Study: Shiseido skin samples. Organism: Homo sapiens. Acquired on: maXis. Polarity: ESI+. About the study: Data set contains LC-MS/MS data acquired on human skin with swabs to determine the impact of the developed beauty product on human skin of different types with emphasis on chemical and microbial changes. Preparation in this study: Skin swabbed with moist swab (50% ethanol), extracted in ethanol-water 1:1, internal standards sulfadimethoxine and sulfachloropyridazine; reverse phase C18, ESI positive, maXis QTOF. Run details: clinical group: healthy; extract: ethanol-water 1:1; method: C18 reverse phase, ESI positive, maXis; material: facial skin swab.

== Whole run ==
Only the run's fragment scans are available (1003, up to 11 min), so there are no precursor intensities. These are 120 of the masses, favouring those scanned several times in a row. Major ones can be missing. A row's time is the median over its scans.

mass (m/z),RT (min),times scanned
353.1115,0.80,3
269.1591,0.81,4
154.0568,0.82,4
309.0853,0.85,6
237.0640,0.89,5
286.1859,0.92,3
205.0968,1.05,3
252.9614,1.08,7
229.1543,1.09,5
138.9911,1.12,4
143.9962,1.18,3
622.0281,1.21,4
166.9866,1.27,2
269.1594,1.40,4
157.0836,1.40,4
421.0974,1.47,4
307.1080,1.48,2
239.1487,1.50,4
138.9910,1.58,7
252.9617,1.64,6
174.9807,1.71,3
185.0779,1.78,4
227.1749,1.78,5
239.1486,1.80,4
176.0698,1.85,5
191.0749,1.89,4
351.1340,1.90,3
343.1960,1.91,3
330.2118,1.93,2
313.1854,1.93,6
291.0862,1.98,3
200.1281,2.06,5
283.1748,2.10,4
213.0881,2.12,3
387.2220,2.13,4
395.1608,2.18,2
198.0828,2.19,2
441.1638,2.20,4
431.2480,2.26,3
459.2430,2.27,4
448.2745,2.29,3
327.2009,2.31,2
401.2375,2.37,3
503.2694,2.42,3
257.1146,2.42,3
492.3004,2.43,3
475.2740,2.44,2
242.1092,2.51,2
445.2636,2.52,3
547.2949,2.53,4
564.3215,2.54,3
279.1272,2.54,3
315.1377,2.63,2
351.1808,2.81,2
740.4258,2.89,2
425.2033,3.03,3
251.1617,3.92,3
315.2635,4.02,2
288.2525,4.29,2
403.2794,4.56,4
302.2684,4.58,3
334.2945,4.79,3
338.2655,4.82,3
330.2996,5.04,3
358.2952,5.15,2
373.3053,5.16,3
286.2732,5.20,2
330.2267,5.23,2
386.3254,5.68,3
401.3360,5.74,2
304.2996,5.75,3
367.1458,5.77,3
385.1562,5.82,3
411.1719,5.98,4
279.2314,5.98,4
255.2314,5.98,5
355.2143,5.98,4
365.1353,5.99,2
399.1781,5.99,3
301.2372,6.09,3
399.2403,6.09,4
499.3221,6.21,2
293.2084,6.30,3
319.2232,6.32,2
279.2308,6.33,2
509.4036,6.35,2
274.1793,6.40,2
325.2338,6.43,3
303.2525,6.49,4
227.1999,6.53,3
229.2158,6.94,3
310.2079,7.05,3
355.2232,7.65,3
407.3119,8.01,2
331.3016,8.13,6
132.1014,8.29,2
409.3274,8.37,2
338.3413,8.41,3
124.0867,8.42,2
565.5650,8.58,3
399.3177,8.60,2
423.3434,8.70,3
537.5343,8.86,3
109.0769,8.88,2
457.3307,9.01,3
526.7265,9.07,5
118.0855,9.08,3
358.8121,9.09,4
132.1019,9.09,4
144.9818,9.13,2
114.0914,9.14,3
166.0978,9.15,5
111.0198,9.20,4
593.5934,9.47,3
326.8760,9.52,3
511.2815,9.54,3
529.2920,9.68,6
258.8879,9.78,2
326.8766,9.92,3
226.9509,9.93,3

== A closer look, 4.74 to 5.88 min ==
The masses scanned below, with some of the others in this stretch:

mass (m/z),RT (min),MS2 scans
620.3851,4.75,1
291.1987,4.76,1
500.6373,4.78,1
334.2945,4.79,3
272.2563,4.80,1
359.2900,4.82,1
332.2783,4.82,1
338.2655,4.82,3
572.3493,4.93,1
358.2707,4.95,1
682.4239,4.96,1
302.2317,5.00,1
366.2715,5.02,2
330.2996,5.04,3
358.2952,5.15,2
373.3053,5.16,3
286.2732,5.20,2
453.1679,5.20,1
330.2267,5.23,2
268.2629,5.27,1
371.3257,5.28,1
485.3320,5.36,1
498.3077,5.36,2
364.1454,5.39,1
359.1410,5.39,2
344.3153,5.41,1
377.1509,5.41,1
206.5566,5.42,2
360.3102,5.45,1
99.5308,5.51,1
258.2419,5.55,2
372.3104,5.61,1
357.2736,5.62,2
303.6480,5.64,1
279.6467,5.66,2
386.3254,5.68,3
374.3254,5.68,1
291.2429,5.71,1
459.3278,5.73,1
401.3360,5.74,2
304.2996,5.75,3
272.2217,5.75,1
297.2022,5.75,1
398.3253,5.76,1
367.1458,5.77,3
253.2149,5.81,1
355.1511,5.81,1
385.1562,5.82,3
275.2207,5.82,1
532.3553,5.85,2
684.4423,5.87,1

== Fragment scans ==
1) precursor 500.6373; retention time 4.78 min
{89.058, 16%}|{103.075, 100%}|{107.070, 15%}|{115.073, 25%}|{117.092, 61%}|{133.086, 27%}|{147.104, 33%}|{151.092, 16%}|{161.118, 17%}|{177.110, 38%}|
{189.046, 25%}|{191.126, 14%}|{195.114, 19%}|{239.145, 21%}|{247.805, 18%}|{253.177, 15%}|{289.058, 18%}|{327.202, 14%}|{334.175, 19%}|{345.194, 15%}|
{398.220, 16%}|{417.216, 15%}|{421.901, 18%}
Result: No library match. Formula: undetermined. Small ions: 107.070 C4H11O3+, 89.058 C4H9O2+.

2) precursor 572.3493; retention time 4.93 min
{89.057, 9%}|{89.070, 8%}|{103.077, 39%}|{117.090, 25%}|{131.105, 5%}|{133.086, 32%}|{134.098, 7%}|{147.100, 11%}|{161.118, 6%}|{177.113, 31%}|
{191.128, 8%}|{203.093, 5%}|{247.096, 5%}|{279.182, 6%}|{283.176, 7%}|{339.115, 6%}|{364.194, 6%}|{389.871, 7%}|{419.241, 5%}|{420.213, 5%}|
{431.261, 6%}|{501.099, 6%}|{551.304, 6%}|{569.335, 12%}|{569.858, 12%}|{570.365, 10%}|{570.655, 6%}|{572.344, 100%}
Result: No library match. Formula: undetermined. Small ions: 89.070 C3H9N2O+.

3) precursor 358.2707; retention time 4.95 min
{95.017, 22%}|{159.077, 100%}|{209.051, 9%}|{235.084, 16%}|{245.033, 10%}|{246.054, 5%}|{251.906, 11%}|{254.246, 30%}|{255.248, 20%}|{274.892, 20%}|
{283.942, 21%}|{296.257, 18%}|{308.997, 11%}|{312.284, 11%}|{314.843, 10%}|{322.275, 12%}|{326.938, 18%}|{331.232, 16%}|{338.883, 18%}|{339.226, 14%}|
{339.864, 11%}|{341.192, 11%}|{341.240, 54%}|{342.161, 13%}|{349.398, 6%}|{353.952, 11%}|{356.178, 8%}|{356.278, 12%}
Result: Best ion formula, uncertain: C18H36N3O4+. A better scan would help confirm this. Much of the strong signal is not assigned to this ion.

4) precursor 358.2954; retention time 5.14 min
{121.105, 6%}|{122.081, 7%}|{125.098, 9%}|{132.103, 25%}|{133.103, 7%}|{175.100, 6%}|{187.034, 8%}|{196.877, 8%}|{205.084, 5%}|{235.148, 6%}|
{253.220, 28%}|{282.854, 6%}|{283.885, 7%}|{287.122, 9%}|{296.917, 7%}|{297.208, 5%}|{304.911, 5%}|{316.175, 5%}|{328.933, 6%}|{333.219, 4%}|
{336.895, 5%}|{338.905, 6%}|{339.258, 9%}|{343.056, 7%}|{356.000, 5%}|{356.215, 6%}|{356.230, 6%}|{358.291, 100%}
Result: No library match. Formula: undetermined. Small ions: 122.081 C4H12NO3+.

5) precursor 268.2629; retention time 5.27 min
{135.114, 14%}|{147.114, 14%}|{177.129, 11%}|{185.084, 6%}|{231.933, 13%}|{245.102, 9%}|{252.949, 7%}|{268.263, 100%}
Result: Best ion formula, uncertain: C17H34NO+. Another ion of the same compound would help confirm this.

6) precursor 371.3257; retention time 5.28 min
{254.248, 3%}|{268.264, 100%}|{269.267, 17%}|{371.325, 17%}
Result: Best ion formula, uncertain: C21H43N2O3+. Confidence 0.77.
Peak assignments: 268.264 = C17H34NO+ loss of C4H9NO2; 371.325 = C21H43N2O3+ precursor

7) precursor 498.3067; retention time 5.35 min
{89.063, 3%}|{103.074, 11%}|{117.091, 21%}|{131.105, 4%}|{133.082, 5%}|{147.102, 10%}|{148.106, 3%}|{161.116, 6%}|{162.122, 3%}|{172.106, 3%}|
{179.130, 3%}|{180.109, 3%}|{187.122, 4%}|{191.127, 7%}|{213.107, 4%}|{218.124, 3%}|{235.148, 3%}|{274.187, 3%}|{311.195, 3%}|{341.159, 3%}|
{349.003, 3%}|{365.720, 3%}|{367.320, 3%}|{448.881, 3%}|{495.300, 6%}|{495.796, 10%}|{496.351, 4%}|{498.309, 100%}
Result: Likely formula C21H43N3O10 ([M+H]+, ion C21H44N3O10+). A better scan would help confirm this. Confidence 0.71.
Structure candidates for C21H43N3O10 [M+H]+, most likely first: 0.25 COCCOCCOCCOCCOCCOCCOCCOCCOCCOCCN=[N+]=[N-]; 0.75 not listed
Peak assignments: 103.074 = C5H11O2+; 117.091 = C6H13O2+; 147.102 = C7H15O3+; 187.122 = C12H15N2+; 191.127 = C9H19O4+; 213.107 = C6H17N2O6+; 235.148 = C18H19+; 341.159 = C12H25N2O9+ loss of C9H19NO

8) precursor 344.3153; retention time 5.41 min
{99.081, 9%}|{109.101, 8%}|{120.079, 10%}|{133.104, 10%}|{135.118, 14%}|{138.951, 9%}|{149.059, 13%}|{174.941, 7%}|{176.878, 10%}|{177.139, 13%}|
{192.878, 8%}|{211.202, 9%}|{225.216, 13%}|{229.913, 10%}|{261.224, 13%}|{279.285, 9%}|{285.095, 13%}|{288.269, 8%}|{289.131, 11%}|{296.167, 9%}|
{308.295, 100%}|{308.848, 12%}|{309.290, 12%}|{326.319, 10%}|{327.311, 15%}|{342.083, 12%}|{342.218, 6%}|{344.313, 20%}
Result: Best ion formula, uncertain: C20H42NO3+.

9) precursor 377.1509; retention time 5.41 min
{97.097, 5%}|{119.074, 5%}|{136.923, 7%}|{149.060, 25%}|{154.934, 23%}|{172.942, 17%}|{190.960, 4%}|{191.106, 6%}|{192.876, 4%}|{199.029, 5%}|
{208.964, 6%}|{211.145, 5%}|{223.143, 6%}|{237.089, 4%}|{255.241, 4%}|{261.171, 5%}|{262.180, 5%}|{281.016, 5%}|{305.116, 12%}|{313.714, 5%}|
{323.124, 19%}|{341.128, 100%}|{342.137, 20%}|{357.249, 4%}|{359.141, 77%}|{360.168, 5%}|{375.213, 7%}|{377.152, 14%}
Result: Best ion formula, uncertain: C22H21N2O4+. A better scan would help confirm this. Confidence 0.72.
Structure candidates for C22H20N2O4 [M+H]+, most likely first: 0.24 2,5-bis(4-methylanilino)terephthalic acid, Cc1ccc(Nc2cc(C(=O)O)c(Nc3ccc(C)cc3)cc2C(=O)O)cc1; 0.06 2,5-bis(2-methylanilino)terephthalic acid, Cc1ccccc1Nc1cc(C(=O)O)c(Nc2ccccc2C)cc1C(=O)O; 0.70 not listed
Peak assignments: 149.060 = C9H9O2+; 191.106 = C12H15O2+ loss of C10H6N2O2; 305.116 = C20H17O3+ loss of C2H4N2O; 323.124 = C20H19O4+ loss of C2H2N2; 341.128 = C22H17N2O2+ loss of 2 H2O; 359.141 = C22H19N2O3+ loss of H2O; 377.152 = C22H21N2O4+ precursor

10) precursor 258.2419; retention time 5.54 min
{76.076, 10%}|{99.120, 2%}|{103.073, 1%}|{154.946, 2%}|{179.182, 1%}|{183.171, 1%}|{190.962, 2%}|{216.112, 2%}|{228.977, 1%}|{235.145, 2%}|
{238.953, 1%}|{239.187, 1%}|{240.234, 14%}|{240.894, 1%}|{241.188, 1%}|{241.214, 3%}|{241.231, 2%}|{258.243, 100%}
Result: The ion is C15H32NO2+. A better scan would help confirm this. Confidence 0.93.
Structure candidates for C15H31NO2 [M+H]+, most likely first: 0.19 Lauric isopropanolamide, CCCCCCCCCCCC(=O)NCC(C)O; 0.12 N-(3-hydroxypropyl)dodecanamide, CCCCCCCCCCCC(=O)NCCCO; 0.69 not listed
Peak assignments: 76.076 = C3H10NO+ loss of C12H22O; 179.182 = C13H23+; 240.234 = C15H30NO+ loss of H2O; 241.214 = C15H29O2+ loss of NH3; 258.243 = C15H32NO2+ precursor

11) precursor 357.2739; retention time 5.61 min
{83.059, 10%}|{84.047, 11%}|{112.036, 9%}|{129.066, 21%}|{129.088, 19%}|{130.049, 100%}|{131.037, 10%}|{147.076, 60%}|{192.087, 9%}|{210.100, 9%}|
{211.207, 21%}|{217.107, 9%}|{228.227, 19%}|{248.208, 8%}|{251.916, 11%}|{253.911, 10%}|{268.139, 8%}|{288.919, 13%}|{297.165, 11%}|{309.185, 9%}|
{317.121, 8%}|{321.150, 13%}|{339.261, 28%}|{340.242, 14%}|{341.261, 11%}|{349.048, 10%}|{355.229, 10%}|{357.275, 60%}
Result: [M+H]+ of C19H36N2O4; probably Gln-C14:0, CCCCCCCCCCCCCC(=O)NC(CCC(N)=O)C(=O)O or a near isomer. Confidence 0.75.
Structure candidates for C19H36N2O4 [M+H]+, most likely first: 0.49 Gln-C14:0, CCCCCCCCCCCCCC(=O)NC(CCC(N)=O)C(=O)O; 0.05 5-amino-5-oxo-4-(tetradecanoylamino)pentanoic acid, CCCCCCCCCCCCCC(=O)NC(CCC(=O)O)C(N)=O; 0.46 not listed
Peak assignments: 83.059 = C4H7N2+; 129.066 = C5H9N2O2+; 130.049 = C5H8NO3+; 147.076 = C5H11N2O3+; 211.207 = C14H27O+ loss of C5H10N2O3; 339.261 = C19H35N2O3+ loss of H2O; 357.275 = C19H37N2O4+ precursor

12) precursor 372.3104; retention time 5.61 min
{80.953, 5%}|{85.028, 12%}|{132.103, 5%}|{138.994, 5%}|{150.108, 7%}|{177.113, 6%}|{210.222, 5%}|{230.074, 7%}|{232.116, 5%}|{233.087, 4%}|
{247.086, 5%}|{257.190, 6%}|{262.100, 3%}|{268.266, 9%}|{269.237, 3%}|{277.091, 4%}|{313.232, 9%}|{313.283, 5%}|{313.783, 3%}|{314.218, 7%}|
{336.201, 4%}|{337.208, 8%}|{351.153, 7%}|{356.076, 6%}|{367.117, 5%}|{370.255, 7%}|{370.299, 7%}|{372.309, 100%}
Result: Best ion formula, uncertain: C21H42NO4+.

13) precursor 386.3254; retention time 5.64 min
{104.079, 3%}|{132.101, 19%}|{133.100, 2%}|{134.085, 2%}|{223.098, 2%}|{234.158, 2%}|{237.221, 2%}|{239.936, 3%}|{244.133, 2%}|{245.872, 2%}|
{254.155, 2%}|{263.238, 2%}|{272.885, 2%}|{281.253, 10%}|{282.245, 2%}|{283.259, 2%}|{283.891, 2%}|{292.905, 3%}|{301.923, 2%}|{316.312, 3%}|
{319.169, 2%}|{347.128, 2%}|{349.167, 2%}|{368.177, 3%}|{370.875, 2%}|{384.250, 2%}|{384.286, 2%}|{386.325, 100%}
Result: Best ion formula, uncertain: C22H44NO4+. A better scan would help confirm this.

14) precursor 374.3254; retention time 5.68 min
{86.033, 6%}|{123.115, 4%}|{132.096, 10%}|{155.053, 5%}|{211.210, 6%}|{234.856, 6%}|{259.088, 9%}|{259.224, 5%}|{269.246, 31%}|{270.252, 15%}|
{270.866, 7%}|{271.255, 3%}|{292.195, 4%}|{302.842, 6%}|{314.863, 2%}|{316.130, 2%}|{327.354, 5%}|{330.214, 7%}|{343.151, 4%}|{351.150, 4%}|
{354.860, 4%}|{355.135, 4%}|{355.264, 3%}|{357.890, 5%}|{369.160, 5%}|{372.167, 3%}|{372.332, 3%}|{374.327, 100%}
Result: Best ion formula, uncertain: C21H44NO4+. A better scan would help confirm this.

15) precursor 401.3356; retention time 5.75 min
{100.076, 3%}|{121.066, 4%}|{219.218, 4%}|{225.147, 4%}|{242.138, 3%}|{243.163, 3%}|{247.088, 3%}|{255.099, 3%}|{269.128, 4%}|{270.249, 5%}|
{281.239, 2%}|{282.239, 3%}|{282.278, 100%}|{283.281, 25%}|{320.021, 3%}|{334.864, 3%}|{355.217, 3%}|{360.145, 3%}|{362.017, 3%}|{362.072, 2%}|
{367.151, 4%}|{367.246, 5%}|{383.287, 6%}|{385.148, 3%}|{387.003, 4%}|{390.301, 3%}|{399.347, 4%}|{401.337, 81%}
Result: [M+H]+ of C22H44N2O4; a weak lead is CCCCCCCCCCCCCCCC(=O)NCCN(CCO)CC(=O)O or something close to it. A better scan would help confirm this. Confidence 0.52.
Peak assignments: 282.278 = C18H36NO+ loss of C4H9NO3; 401.337 = C22H45N2O4+ precursor

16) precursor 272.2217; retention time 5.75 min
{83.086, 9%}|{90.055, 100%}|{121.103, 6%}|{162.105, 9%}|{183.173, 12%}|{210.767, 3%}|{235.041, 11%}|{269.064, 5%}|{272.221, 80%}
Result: [M+H]+ of C15H29NO3; a weak lead is N-Dodecanoyl-N-methylglycine, CCCCCCCCCCCC(=O)N(C)CC(=O)O or something close to it. Confidence 0.52. Likely class: Carboxylic acids and derivatives.
Peak assignments: 83.086 = C6H11+ loss of C9H19NO3; 90.055 = C3H8NO2+ loss of C12H22O; 121.103 = C9H13+; 183.173 = C12H23O+ loss of C3H7NO2; 272.221 = C15H30NO3+ precursor

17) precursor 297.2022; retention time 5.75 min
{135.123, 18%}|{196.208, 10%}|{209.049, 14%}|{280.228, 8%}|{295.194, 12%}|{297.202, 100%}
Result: Best ion formula, uncertain: C15H30NaO4+. Another ion of the same compound would help confirm this.

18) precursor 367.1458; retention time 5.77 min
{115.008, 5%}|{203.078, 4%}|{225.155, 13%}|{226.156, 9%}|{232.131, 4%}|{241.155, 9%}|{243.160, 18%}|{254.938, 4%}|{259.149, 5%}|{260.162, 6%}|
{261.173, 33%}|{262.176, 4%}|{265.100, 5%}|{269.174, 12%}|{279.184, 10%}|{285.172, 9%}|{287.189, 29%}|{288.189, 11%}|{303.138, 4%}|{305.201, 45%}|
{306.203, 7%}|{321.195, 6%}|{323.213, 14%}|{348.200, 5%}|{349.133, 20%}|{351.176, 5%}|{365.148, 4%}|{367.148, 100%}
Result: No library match. Formula: undetermined. Neutral losses: H2O to 349.133, SO3 to 287.189.

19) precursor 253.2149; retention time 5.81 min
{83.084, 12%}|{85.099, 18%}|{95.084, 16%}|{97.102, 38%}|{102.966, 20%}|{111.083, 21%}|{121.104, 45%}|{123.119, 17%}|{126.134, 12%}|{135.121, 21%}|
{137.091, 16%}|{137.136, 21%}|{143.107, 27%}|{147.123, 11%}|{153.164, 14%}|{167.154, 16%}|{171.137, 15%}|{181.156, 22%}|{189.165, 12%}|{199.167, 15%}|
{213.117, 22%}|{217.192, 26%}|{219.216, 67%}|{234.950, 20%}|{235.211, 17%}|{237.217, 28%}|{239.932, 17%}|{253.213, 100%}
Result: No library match. Formula: undetermined. Neutral losses: 2 H2O to 217.192. Small ions: 153.164 C11H21+, 97.102 C7H13+, 85.099 C6H13+, 83.084 C6H11+.

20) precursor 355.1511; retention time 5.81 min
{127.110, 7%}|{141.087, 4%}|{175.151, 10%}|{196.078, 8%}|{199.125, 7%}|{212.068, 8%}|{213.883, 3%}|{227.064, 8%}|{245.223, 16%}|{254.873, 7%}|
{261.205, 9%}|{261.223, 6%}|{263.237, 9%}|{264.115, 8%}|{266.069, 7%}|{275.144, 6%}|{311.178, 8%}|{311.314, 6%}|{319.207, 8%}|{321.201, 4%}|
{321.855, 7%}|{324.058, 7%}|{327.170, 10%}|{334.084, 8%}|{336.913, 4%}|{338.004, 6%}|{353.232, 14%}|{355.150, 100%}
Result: Best ion formula, uncertain: C21H23O5+. The call may need more than this one scan.

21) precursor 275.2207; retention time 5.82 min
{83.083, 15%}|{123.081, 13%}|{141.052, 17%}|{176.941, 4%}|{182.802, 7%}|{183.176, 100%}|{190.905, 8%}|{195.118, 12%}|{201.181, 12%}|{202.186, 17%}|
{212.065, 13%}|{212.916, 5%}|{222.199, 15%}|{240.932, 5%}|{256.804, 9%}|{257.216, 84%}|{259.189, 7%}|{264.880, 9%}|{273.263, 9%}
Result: Lipid MG 12:0 (C15H30O4, [M+H]+); chains and positions are not fixed. Much of the strong signal is not assigned to this ion.

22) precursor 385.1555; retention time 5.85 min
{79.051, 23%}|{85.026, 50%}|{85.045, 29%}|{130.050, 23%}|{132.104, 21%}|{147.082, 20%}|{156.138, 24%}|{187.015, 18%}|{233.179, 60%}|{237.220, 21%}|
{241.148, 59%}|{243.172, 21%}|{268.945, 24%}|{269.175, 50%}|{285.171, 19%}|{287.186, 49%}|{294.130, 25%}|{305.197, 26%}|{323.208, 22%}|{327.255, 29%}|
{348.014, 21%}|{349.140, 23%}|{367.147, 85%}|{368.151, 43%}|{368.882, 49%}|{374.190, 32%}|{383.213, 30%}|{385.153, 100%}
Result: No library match. Formula: undetermined. Neutral losses: H2O to 367.147, SO3 to 305.197. Small ions: 132.104 C6H14NO2+.

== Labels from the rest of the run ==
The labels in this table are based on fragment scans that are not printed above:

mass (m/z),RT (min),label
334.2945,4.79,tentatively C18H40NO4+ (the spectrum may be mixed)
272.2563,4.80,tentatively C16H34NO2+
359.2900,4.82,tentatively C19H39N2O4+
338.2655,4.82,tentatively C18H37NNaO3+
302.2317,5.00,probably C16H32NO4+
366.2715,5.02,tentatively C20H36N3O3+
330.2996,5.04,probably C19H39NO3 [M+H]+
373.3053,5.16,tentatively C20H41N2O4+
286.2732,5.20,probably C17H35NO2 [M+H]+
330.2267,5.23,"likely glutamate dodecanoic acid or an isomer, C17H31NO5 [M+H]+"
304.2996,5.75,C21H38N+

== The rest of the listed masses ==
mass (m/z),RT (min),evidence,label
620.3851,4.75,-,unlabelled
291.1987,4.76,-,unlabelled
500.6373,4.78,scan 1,unlabelled
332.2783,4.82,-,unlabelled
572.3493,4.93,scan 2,unlabelled
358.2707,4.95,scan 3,tentatively C18H36N3O4+ (the spectrum may be mixed)
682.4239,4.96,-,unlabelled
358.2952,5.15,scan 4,unlabelled
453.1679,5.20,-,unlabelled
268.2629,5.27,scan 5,tentatively C17H34NO+
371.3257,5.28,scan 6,tentatively C21H43N2O3+
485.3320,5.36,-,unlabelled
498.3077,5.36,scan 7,probably C21H43N3O10 [M+H]+
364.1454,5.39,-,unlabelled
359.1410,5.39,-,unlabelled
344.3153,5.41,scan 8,tentatively C20H42NO3+
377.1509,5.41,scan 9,tentatively C22H21N2O4+
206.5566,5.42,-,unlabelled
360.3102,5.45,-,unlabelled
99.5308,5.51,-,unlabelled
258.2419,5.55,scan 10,probably C15H32NO2+
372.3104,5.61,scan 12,tentatively C21H42NO4+
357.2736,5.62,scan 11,"likely Gln-C14:0 or an isomer, C19H36N2O4 [M+H]+"
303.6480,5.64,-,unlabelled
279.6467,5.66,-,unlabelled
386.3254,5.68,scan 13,tentatively C22H44NO4+
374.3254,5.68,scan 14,tentatively C21H44NO4+
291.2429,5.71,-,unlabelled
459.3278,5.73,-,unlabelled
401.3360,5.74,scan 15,"tentatively CCCCCCCCCCCCCCCC(=O)NCCN(CCO)CC(=O)O or an isomer, C22H44N2O4 [M+H]+, usually a lab contaminant"
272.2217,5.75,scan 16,"tentatively N-Dodecanoyl-N-methylglycine or an isomer, C15H29NO3 [M+H]+, usually a lab contaminant"
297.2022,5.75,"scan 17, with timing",probably [M+Na]+ of the molecule that gives 275.2207 (likely MG 12:0)
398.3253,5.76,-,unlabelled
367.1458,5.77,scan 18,unlabelled
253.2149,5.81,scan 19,unlabelled
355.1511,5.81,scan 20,tentatively C21H23O5+
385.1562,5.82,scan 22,unlabelled
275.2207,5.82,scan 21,"likely MG 12:0, C15H30O4 [M+H]+ (the spectrum may be mixed)"
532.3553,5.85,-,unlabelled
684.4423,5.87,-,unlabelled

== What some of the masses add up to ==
- At 5.82 min, 2 masses probably come from one molecule, likely MG 12:0 (C15H30O4): 275.2207 [M+H]+ and 297.2022 [M+Na]+.